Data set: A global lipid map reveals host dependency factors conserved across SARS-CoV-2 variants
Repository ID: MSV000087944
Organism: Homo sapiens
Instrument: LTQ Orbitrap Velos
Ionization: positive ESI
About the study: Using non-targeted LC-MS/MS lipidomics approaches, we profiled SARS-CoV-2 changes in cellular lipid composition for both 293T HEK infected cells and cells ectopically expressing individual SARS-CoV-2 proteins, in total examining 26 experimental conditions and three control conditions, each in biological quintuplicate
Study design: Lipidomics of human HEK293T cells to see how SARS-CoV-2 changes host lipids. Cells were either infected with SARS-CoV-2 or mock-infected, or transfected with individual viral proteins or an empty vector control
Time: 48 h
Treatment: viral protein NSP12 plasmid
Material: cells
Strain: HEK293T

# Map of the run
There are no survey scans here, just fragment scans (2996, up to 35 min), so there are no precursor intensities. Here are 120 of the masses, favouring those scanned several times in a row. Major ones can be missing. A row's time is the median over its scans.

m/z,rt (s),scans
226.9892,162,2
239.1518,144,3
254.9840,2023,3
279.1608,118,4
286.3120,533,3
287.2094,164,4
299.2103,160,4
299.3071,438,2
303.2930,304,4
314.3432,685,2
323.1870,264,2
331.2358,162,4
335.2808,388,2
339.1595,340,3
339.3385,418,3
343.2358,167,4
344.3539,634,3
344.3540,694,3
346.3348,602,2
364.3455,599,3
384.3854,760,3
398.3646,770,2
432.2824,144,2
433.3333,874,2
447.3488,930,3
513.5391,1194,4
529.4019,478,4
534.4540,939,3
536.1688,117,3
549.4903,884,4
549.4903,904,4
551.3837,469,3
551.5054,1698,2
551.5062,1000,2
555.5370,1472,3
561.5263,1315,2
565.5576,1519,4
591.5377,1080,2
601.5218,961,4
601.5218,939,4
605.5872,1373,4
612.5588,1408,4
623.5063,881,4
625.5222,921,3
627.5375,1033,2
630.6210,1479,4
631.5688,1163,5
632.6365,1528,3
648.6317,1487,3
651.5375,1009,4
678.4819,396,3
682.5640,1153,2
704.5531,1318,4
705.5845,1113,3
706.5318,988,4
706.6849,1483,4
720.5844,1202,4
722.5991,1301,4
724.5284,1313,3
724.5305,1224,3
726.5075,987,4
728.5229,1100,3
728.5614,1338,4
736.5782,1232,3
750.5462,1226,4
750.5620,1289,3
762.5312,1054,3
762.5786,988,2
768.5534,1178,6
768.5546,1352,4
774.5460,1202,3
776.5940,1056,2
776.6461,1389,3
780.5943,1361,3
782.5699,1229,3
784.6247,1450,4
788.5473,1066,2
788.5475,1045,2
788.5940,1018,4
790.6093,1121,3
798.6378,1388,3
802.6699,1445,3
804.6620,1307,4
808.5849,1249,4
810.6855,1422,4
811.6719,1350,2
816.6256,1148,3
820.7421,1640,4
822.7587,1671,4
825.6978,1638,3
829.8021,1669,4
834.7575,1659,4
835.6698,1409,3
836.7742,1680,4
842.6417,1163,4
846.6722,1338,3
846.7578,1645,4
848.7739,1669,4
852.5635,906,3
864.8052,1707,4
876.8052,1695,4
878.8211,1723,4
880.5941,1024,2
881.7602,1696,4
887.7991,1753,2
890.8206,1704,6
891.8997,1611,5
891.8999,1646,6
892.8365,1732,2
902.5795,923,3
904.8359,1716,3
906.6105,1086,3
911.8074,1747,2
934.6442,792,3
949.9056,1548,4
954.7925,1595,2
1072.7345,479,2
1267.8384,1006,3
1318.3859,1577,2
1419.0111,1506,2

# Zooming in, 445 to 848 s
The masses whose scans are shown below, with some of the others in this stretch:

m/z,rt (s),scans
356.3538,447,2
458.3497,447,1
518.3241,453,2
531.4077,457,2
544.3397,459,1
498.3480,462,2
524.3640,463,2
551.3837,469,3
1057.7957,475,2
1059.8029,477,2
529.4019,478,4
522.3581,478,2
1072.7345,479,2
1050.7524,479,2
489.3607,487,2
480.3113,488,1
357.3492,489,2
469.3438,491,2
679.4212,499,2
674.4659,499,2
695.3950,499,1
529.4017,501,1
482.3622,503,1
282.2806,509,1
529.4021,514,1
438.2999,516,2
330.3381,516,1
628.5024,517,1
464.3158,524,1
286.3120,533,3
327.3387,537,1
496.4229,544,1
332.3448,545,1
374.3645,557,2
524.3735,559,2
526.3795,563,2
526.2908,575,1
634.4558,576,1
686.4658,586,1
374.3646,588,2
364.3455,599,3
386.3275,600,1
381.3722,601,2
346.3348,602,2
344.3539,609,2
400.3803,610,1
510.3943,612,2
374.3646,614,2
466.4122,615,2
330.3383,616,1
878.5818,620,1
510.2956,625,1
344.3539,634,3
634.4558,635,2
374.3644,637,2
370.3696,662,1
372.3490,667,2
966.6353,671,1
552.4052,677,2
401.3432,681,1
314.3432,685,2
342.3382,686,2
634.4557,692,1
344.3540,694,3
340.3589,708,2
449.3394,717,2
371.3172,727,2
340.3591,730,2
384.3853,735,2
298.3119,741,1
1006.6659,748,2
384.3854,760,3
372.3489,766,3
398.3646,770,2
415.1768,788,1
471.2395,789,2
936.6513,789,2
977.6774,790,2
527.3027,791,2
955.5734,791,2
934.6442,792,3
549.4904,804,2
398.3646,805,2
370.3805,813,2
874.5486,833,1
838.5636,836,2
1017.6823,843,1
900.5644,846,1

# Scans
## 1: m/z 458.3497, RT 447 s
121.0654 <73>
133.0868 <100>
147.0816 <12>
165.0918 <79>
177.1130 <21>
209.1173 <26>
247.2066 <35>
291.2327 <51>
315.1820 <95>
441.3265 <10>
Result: Ion C25H48NO6+, likely [M+NH4]+ of C25H44O6; structure open. Confidence 1.00.
Peak assignments: 121.0654 C8H9O+; 147.0816 C10H11O+; 165.0918 C10H13O2+; 209.1173 C12H17O3+; 247.2066 C17H27O+; 315.1820 C16H27O6+
Possible structures for C25H44O6 [M+NH4]+ (probability): 0.43 CCCCCCC(C)(C)c1ccc(OCCOCCOCCOCCOCCO)cc1; 0.11 CCCCCCCCCc1ccc(OCCOCCOCCOCCOCCO)cc1; 0.04 CCCCCC(C)(CC)c1ccc(OCCOCCOCCOCCOCCO)cc1; 0.04 CCC(C)CCC(CC)c1ccc(OCCOCCOCCOCCOCCO)cc1; 0.38 not listed

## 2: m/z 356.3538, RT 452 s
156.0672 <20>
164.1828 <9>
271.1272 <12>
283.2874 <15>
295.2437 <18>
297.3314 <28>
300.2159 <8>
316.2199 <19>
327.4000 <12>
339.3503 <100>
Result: Composition C22H46NO2+; not identified further. Confidence 0.93.

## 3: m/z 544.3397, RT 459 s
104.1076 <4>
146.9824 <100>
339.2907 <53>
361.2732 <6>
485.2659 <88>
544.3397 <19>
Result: Ion C26H52NNaO7P+, likely [M+Na]+ of C26H52NO7P; structure open. Confidence 0.99. Likely class: Glycerophospholipids.
Peak assignments: 146.9824 C2H5NaO4P+; 339.2907 C21H39O3+; 361.2732 C21H38NaO3+; 485.2659 C23H43NaO7P+; 544.3397 C26H52NNaO7P+ (precursor)

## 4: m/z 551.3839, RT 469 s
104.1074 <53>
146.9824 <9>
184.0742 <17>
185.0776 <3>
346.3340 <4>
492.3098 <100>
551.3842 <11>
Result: Composition C32H52N2NaO4+; not identified further. This ion alone may not settle the call. Confidence 0.91.
Peak assignments: 104.1074 C5H14NO+; 346.3340 C20H44NO3+; 492.3098 C29H43NNaO4+; 551.3842 C32H52N2NaO4+ (precursor)

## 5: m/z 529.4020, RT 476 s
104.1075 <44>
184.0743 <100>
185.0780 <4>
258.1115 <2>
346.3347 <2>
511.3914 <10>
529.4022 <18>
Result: Level 4: C32H53N2O4+.
Peak assignments: 104.1075 C5H14NO+; 511.3914 C32H51N2O3+; 529.4022 C32H53N2O4+ (precursor)

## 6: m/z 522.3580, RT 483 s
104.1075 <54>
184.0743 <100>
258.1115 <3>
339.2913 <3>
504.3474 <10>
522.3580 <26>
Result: Fragments are those of a lysophosphatidylcholine. Mass fits LPC 18:1, C26H52NO7P, as [M+H]+. The chain is known only by its carbons and double bonds.
Peak assignments: 104.1075 C5H14NO+; 184.0743 C5H15NO4P+; 504.3474 C26H51NO6P+; 522.3580 C26H53NO7P+ (precursor)

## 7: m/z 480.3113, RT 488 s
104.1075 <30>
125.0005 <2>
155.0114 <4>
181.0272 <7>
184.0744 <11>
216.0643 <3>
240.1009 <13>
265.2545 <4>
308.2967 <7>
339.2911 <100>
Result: Composition C23H47NO7P+; not identified further. Confidence 1.00.
Peak assignments: 104.1075 C5H14NO+; 155.0114 C3H8O5P+; 181.0272 C5H10O5P+; 184.0744 C5H15NO4P+; 240.1009 C8H19NO5P+; 308.2967 C20H38NO+; 339.2911 C21H39O3+

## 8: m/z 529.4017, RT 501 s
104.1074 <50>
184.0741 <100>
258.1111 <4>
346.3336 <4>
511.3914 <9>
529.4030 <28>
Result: Formula only (level 4): ion C32H53N2O4+; adduct uncertain.
Peak assignments: 104.1074 C5H14NO+; 511.3914 C32H51N2O3+; 529.4030 C32H53N2O4+ (precursor)

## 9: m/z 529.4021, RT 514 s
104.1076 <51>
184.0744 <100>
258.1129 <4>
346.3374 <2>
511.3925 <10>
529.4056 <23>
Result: Formula only (level 4): ion C32H53N2O4+; adduct uncertain.
Peak assignments: 104.1076 C5H14NO+; 511.3925 C32H51N2O3+; 529.4056 C32H53N2O4+ (precursor)

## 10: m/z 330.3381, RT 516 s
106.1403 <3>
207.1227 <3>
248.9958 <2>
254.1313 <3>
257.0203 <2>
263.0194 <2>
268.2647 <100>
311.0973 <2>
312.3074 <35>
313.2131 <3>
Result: Composition C20H44NO2+; not identified further. Confidence 0.94.
Peak assignments: 268.2647 C17H34NO+

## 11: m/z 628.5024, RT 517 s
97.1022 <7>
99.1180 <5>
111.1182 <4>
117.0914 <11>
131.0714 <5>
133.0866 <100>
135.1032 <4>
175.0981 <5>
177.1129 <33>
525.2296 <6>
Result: Ion C32H70NO10+, likely [M+NH4]+ of C32H66O10; structure open. Confidence 0.96.
Peak assignments: 97.1022 C7H13+; 99.1180 C7H15+; 111.1182 C8H15+; 117.0914 C6H13O2+; 131.0714 C6H11O3+; 133.0866 C6H13O3+; 175.0981 C8H15O4+; 177.1129 C8H17O4+
Possible structures for C32H66O10 [M+NH4]+ (probability): 0.50 CCCCCCCCCCCCCCOCCOCCOCCOCCOCCOCCOCCOCCOCCO; 0.50 not listed

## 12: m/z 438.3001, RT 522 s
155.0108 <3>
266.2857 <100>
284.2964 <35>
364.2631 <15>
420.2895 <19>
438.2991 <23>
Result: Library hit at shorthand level: LPE O-16:1 | C21H44NO6P | [M+H]+. The chain is known only by its carbons and double bonds.
Peak assignments: 155.0108 C3H8O5P+; 266.2857 C18H36N+; 284.2964 C18H38NO+; 364.2631 C18H39NO4P+; 420.2895 C21H43NO5P+; 438.2991 C21H45NO6P+ (precursor)

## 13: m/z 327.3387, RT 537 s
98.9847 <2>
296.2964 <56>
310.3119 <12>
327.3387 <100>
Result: Ion C20H43N2O+, likely [M+H]+ of C20H42N2O; structure open. Confidence 0.99.
Peak assignments: 296.2964 C19H38NO+; 310.3119 C20H40NO+; 327.3387 C20H43N2O+ (precursor)
Possible structures for C20H42N2O [M+H]+ (probability): 0.29 N-[3-(methylamino)propyl]hexadecanamide, CCCCCCCCCCCCCCCC(=O)NCCCNC; 0.71 not listed

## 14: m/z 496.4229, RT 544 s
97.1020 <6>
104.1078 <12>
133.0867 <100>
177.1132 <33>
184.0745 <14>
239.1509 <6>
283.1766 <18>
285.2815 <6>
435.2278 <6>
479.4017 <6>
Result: Ion C26H58NO7+, likely [M+NH4]+ of C26H54O7; structure open. Confidence 0.92.
Peak assignments: 97.1020 C7H13+; 239.1509 C10H23O6+; 283.1766 C12H27O7+
Possible structures for C26H54O7 [M+NH4]+ (probability): 0.41 3,6,9,12,15,18-Hexaoxadotriacontan-1-ol, CCCCCCCCCCCCCCOCCOCCOCCOCCOCCOCCO; 0.07 CCCCCCCCCCCCC(C)OCCOCCOCCOCCOCCOCCO (in silico); 0.52 not listed

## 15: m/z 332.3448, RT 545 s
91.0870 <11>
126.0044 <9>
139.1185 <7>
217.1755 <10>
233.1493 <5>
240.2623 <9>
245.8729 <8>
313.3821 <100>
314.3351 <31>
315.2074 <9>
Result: Precursor loses H2O to 314.3351. By mass alone: 91.0870 C3H11N2O+.

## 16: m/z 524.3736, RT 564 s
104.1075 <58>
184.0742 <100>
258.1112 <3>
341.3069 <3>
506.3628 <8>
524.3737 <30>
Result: [M+H]+ of LPC 18:0, C26H54NO7P (rule-based lipid annotation).
Peak assignments: 104.1075 C5H14NO+; 184.0742 C5H15NO4P+; 506.3628 C26H53NO6P+; 524.3737 C26H55NO7P+ (precursor)

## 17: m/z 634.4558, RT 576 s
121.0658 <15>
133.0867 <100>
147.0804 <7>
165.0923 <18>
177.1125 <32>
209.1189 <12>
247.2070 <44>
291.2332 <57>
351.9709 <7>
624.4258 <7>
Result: Nonoxynol-9, CCCCCCCCCc1ccc(OCCOCCOCCOCCOCCOCCOCCOCCOCCO)cc1 or a close isomer (C33H60O10, [M+NH4]+). Confidence 0.97. Likely class: Phenol ethers.
Peak assignments: 121.0658 C8H9O+; 133.0867 C6H13O3+; 147.0804 C10H11O+; 165.0923 C10H13O2+; 177.1125 C8H17O4+; 209.1189 C12H17O3+; 247.2070 C17H27O+; 291.2332 C19H31O2+
Possible structures for C33H60O10 [M+NH4]+ (probability): 0.32 Nonoxynol-9, CCCCCCCCCc1ccc(OCCOCCOCCOCCOCCOCCOCCOCCOCCO)cc1; 0.06 CCC(C)CC(C)(CC)c1ccc(OCCOCCOCCOCCOCCOCCOCCOCCOCCO)cc1; 0.05 CCC(C)CCC(CC)c1ccc(OCCOCCOCCOCCOCCOCCOCCOCCOCCO)cc1; 0.04 CCCCCCC(C)(C)c1ccc(OCCOCCOCCOCCOCCOCCOCCOCCOCCO)cc1; 0.53 not listed

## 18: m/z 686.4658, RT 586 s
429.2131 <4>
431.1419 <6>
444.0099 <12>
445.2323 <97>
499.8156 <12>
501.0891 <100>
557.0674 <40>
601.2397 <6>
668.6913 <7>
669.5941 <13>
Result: Composition C40H64NO8+; not identified further. A better scan would help confirm this. Some main peaks are unassigned, so the spectrum may be mixed.

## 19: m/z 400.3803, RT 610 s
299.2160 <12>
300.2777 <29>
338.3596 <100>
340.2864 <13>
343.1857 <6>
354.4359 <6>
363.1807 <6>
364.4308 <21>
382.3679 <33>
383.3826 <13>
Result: Best ion formula, uncertain: C24H50NO3+.

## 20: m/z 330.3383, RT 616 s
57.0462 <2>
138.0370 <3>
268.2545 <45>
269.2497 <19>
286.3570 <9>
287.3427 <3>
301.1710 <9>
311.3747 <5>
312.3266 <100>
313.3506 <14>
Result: Composition C20H44NO2+; not identified further. Confidence 0.97.
Peak assignments: 312.3266 C20H42NO+

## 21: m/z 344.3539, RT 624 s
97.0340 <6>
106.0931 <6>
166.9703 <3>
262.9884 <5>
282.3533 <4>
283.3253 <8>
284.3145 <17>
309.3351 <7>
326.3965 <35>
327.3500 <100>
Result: Composition C21H46NO2+; not identified further. Confidence 0.94.

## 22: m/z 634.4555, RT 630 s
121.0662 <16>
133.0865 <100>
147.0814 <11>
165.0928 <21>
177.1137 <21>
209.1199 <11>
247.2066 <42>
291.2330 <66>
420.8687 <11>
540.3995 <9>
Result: Nonoxynol-9, CCCCCCCCCc1ccc(OCCOCCOCCOCCOCCOCCOCCOCCOCCO)cc1 or a close isomer (C33H60O10, [M+NH4]+). Confidence 0.97. Likely class: Phenol ethers.
Peak assignments: 121.0662 C8H9O+; 133.0865 C6H13O3+; 147.0814 C10H11O+; 165.0928 C10H13O2+; 177.1137 C8H17O4+; 209.1199 C15H15N+•; 247.2066 C17H27O+; 291.2330 C19H31O2+
Possible structures for C33H60O10 [M+NH4]+ (probability): 0.32 Nonoxynol-9, CCCCCCCCCc1ccc(OCCOCCOCCOCCOCCOCCOCCOCCOCCO)cc1; 0.06 CCC(C)CC(C)(CC)c1ccc(OCCOCCOCCOCCOCCOCCOCCOCCOCCO)cc1; 0.05 CCC(C)CCC(CC)c1ccc(OCCOCCOCCOCCOCCOCCOCCOCCOCCO)cc1; 0.04 CCCCCCC(C)(C)c1ccc(OCCOCCOCCOCCOCCOCCOCCOCCOCCO)cc1; 0.53 not listed

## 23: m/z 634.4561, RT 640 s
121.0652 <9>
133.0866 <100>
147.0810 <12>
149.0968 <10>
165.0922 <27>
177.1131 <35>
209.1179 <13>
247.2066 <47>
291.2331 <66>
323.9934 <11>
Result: Nonoxynol-9, CCCCCCCCCc1ccc(OCCOCCOCCOCCOCCOCCOCCOCCOCCO)cc1 or a close isomer (C33H60O10, [M+NH4]+). Confidence 0.98.
Peak assignments: 121.0652 C8H9O+; 133.0866 C6H13O3+; 147.0810 C10H11O+; 149.0968 C10H13O+; 165.0922 C10H13O2+; 177.1131 C8H17O4+; 209.1179 C12H17O3+; 247.2066 C17H27O+; 291.2331 C19H31O2+
Possible structures for C33H60O10 [M+NH4]+ (probability): 0.32 Nonoxynol-9, CCCCCCCCCc1ccc(OCCOCCOCCOCCOCCOCCOCCOCCOCCO)cc1; 0.06 CCC(C)CC(C)(CC)c1ccc(OCCOCCOCCOCCOCCOCCOCCOCCOCCO)cc1; 0.05 CCC(C)CCC(CC)c1ccc(OCCOCCOCCOCCOCCOCCOCCOCCOCCO)cc1; 0.04 CCCCCCC(C)(C)c1ccc(OCCOCCOCCOCCOCCOCCOCCOCCOCCO)cc1; 0.53 not listed

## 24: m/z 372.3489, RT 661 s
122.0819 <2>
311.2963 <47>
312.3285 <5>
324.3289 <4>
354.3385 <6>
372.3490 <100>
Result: Ion C22H46NO3+, likely [M+H]+ of C22H45NO3; structure open. Confidence 0.74.
Peak assignments: 311.2963 C20H39O2+; 312.3285 C20H42NO+; 354.3385 C22H44NO2+; 372.3490 C22H46NO3+ (precursor)
Possible structures for C22H45NO3 [M+H]+ (probability): 0.17 N,N-bis(2-hydroxyethyl)octadecanamide, CCCCCCCCCCCCCCCCCC(=O)N(CCO)CCO; 0.07 2-(2-hydroxyethylamino)ethyl octadecanoate, CCCCCCCCCCCCCCCCCC(=O)OCCNCCO; 0.76 not listed

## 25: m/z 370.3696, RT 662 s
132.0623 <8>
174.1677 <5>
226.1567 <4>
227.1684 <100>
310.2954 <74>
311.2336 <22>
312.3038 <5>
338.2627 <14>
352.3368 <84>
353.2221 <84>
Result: Best ion formula, uncertain: C23H48NO2+. Some main peaks are unassigned, so the spectrum may be mixed.

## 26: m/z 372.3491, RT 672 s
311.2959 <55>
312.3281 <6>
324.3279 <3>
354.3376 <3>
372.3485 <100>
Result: Ion C22H46NO3+, likely [M+H]+ of C22H45NO3; structure open. Confidence 0.74.
Peak assignments: 311.2959 C20H39O2+; 312.3281 C20H42NO+; 324.3279 C21H42NO+; 354.3376 C22H44NO2+; 372.3485 C22H46NO3+ (precursor)
Possible structures for C22H45NO3 [M+H]+ (probability): 0.17 N,N-bis(2-hydroxyethyl)octadecanamide, CCCCCCCCCCCCCCCCCC(=O)N(CCO)CCO; 0.07 2-(2-hydroxyethylamino)ethyl octadecanoate, CCCCCCCCCCCCCCCCCC(=O)OCCNCCO; 0.76 not listed

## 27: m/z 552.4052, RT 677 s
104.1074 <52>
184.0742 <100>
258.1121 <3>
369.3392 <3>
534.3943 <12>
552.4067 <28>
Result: LPC 20:0, C28H58NO7P, [M+H]+; lysophosphatidylcholine by its class-specific fragments. The spectrum gives chain length, not branching or attachment site.
Peak assignments: 104.1074 C5H14NO+; 184.0742 C5H15NO4P+; 534.3943 C28H57NO6P+; 552.4067 C28H59NO7P+ (precursor)

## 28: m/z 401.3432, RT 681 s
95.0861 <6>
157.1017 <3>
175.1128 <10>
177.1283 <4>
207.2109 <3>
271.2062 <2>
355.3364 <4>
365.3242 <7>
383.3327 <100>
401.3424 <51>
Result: Composition C27H45O2+; not identified further. Confidence 1.00.
Peak assignments: 95.0861 C7H11+; 175.1128 C12H15O+; 177.1283 C12H17O+; 383.3327 C27H43O+; 401.3424 C27H45O2+ (precursor)

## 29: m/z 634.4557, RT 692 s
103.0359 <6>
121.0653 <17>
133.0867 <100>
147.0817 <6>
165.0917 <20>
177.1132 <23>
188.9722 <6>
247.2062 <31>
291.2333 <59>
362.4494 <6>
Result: Nonoxynol-9, CCCCCCCCCc1ccc(OCCOCCOCCOCCOCCOCCOCCOCCOCCO)cc1 or a close isomer (C33H60O10, [M+NH4]+). Confidence 0.98. Likely class: Phenol ethers.
Peak assignments: 121.0653 C8H9O+; 133.0867 C6H13O3+; 147.0817 C10H11O+; 165.0917 C10H13O2+; 177.1132 C8H17O4+; 247.2062 C17H27O+; 291.2333 C19H31O2+
Possible structures for C33H60O10 [M+NH4]+ (probability): 0.32 Nonoxynol-9, CCCCCCCCCc1ccc(OCCOCCOCCOCCOCCOCCOCCOCCOCCO)cc1; 0.06 CCC(C)CC(C)(CC)c1ccc(OCCOCCOCCOCCOCCOCCOCCOCCOCCO)cc1; 0.05 CCC(C)CCC(CC)c1ccc(OCCOCCOCCOCCOCCOCCOCCOCCOCCO)cc1; 0.04 CCCCCCC(C)(C)c1ccc(OCCOCCOCCOCCOCCOCCOCCOCCOCCO)cc1; 0.53 not listed

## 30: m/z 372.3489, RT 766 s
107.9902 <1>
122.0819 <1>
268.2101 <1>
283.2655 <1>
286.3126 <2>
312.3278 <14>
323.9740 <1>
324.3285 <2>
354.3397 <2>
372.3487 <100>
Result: Composition C22H46NO3+; not identified further. Confidence 1.00.
Peak assignments: 122.0819 C4H12NO3+; 286.3126 C18H40NO+; 312.3278 C20H42NO+; 324.3285 C21H42NO+; 372.3487 C22H46NO3+ (precursor)
Possible structures for C22H45NO3 [M+H]+ (probability): 0.24 N,N-bis(2-hydroxyethyl)octadec-9-en-1-amine oxide, CCCCCCCCC=CCCCCCCCC[N+]([O-])(CCO)CCO; 0.76 not listed

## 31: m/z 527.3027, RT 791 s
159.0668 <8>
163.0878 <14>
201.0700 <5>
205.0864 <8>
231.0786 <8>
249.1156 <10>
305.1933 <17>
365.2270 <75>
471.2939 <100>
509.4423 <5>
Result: Best ion formula, uncertain: C31H43O7+. A better scan would help confirm this. Some main peaks are unassigned, so the spectrum may be mixed.

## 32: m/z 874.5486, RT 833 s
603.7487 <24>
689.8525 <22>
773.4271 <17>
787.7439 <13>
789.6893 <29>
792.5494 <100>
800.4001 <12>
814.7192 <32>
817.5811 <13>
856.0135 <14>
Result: Best ion formula, uncertain: C45H81NO13P+. This ion alone may not settle the call. Some main peaks are unassigned, so the spectrum may be mixed.

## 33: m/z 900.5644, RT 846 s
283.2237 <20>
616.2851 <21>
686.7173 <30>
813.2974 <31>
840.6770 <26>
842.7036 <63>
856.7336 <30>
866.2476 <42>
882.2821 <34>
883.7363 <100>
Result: Best ion formula, uncertain: C47H83NO13P+. This ion alone may not settle the call. Some main peaks are unassigned, so the spectrum may be mixed.

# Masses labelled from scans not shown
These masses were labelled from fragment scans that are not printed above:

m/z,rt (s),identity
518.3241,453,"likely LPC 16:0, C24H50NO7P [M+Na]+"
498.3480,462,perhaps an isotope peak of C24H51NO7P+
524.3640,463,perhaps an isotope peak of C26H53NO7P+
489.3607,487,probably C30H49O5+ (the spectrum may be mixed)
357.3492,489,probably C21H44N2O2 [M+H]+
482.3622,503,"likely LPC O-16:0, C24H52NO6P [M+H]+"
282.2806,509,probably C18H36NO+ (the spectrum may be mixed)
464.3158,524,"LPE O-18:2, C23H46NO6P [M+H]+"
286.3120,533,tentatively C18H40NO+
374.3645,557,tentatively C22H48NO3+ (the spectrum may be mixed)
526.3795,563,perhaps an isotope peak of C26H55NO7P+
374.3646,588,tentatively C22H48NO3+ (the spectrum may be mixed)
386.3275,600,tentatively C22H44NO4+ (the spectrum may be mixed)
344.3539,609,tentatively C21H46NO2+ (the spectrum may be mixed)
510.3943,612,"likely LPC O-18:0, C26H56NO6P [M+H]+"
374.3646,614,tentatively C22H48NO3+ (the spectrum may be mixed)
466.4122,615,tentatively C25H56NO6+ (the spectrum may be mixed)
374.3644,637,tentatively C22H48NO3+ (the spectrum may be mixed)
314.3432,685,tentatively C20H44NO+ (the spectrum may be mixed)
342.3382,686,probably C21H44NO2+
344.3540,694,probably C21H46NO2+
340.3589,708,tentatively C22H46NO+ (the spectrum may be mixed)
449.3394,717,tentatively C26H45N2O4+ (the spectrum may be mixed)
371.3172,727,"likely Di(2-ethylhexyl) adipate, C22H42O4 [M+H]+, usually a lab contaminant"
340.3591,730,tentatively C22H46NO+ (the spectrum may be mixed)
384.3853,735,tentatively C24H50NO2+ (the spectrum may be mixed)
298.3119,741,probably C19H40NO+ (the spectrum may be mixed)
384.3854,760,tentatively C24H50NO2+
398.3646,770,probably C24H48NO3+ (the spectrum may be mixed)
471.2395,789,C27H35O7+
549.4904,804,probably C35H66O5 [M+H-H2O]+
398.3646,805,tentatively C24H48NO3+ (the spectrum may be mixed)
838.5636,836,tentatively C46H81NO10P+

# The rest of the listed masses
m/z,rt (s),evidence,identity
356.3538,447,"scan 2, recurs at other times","C22H46NO2+ (perhaps background, or a peak's tail)"
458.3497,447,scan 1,probably C25H44O6 [M+NH4]+
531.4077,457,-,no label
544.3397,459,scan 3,probably C26H52NO7P [M+Na]+
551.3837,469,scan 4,probably C32H52N2NaO4+
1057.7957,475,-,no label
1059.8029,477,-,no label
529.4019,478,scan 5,C32H53N2O4+
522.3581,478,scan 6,"LPC 18:1, C26H52NO7P [M+H]+"
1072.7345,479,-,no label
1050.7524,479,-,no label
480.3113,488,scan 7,C23H47NO7P+
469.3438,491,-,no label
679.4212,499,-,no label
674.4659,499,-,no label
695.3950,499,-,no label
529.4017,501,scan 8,C32H53N2O4+
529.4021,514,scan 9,C32H53N2O4+
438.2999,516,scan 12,"putatively LPE O-16:1, C21H44NO6P [M+H]+"
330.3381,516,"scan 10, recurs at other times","C20H44NO2+ (perhaps background, or a peak's tail)"
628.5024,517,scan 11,probably C32H66O10 [M+NH4]+
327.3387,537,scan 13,probably C20H42N2O [M+H]+
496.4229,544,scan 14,probably C26H54O7 [M+NH4]+
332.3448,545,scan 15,no label
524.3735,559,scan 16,"LPC 18:0, C26H54NO7P [M+H]+"
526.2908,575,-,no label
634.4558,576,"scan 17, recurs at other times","Nonoxynol-9 or an isomer, C33H60O10 [M+NH4]+, usually a lab contaminant (perhaps background, or a peak's tail)"
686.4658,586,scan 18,probably C40H64NO8+ (the spectrum may be mixed)
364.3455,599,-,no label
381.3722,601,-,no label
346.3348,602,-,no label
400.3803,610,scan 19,tentatively C24H50NO3+
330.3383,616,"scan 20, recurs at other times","C20H44NO2+ (perhaps background, or a peak's tail)"
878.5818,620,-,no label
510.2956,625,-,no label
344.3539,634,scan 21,C21H46NO2+
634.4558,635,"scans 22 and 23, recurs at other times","Nonoxynol-9 or an isomer, C33H60O10 [M+NH4]+, usually a lab contaminant (perhaps background, or a peak's tail)"
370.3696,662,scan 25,tentatively C23H48NO2+ (the spectrum may be mixed)
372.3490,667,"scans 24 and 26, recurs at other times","probably C22H45NO3 [M+H]+ (perhaps background, or a peak's tail)"
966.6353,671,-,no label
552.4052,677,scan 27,"LPC 20:0, C28H58NO7P [M+H]+"
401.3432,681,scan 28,C27H45O2+
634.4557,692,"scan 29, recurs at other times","Nonoxynol-9 or an isomer, C33H60O10 [M+NH4]+, usually a lab contaminant (perhaps background, or a peak's tail)"
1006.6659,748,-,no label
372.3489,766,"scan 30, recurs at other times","C22H46NO3+ (perhaps background, or a peak's tail)"
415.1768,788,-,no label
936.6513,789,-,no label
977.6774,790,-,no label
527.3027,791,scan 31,tentatively C31H43O7+ (the spectrum may be mixed)
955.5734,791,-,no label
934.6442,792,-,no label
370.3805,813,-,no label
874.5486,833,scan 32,tentatively C45H81NO13P+ (the spectrum may be mixed)
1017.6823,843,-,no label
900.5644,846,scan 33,tentatively C47H83NO13P+ (the spectrum may be mixed)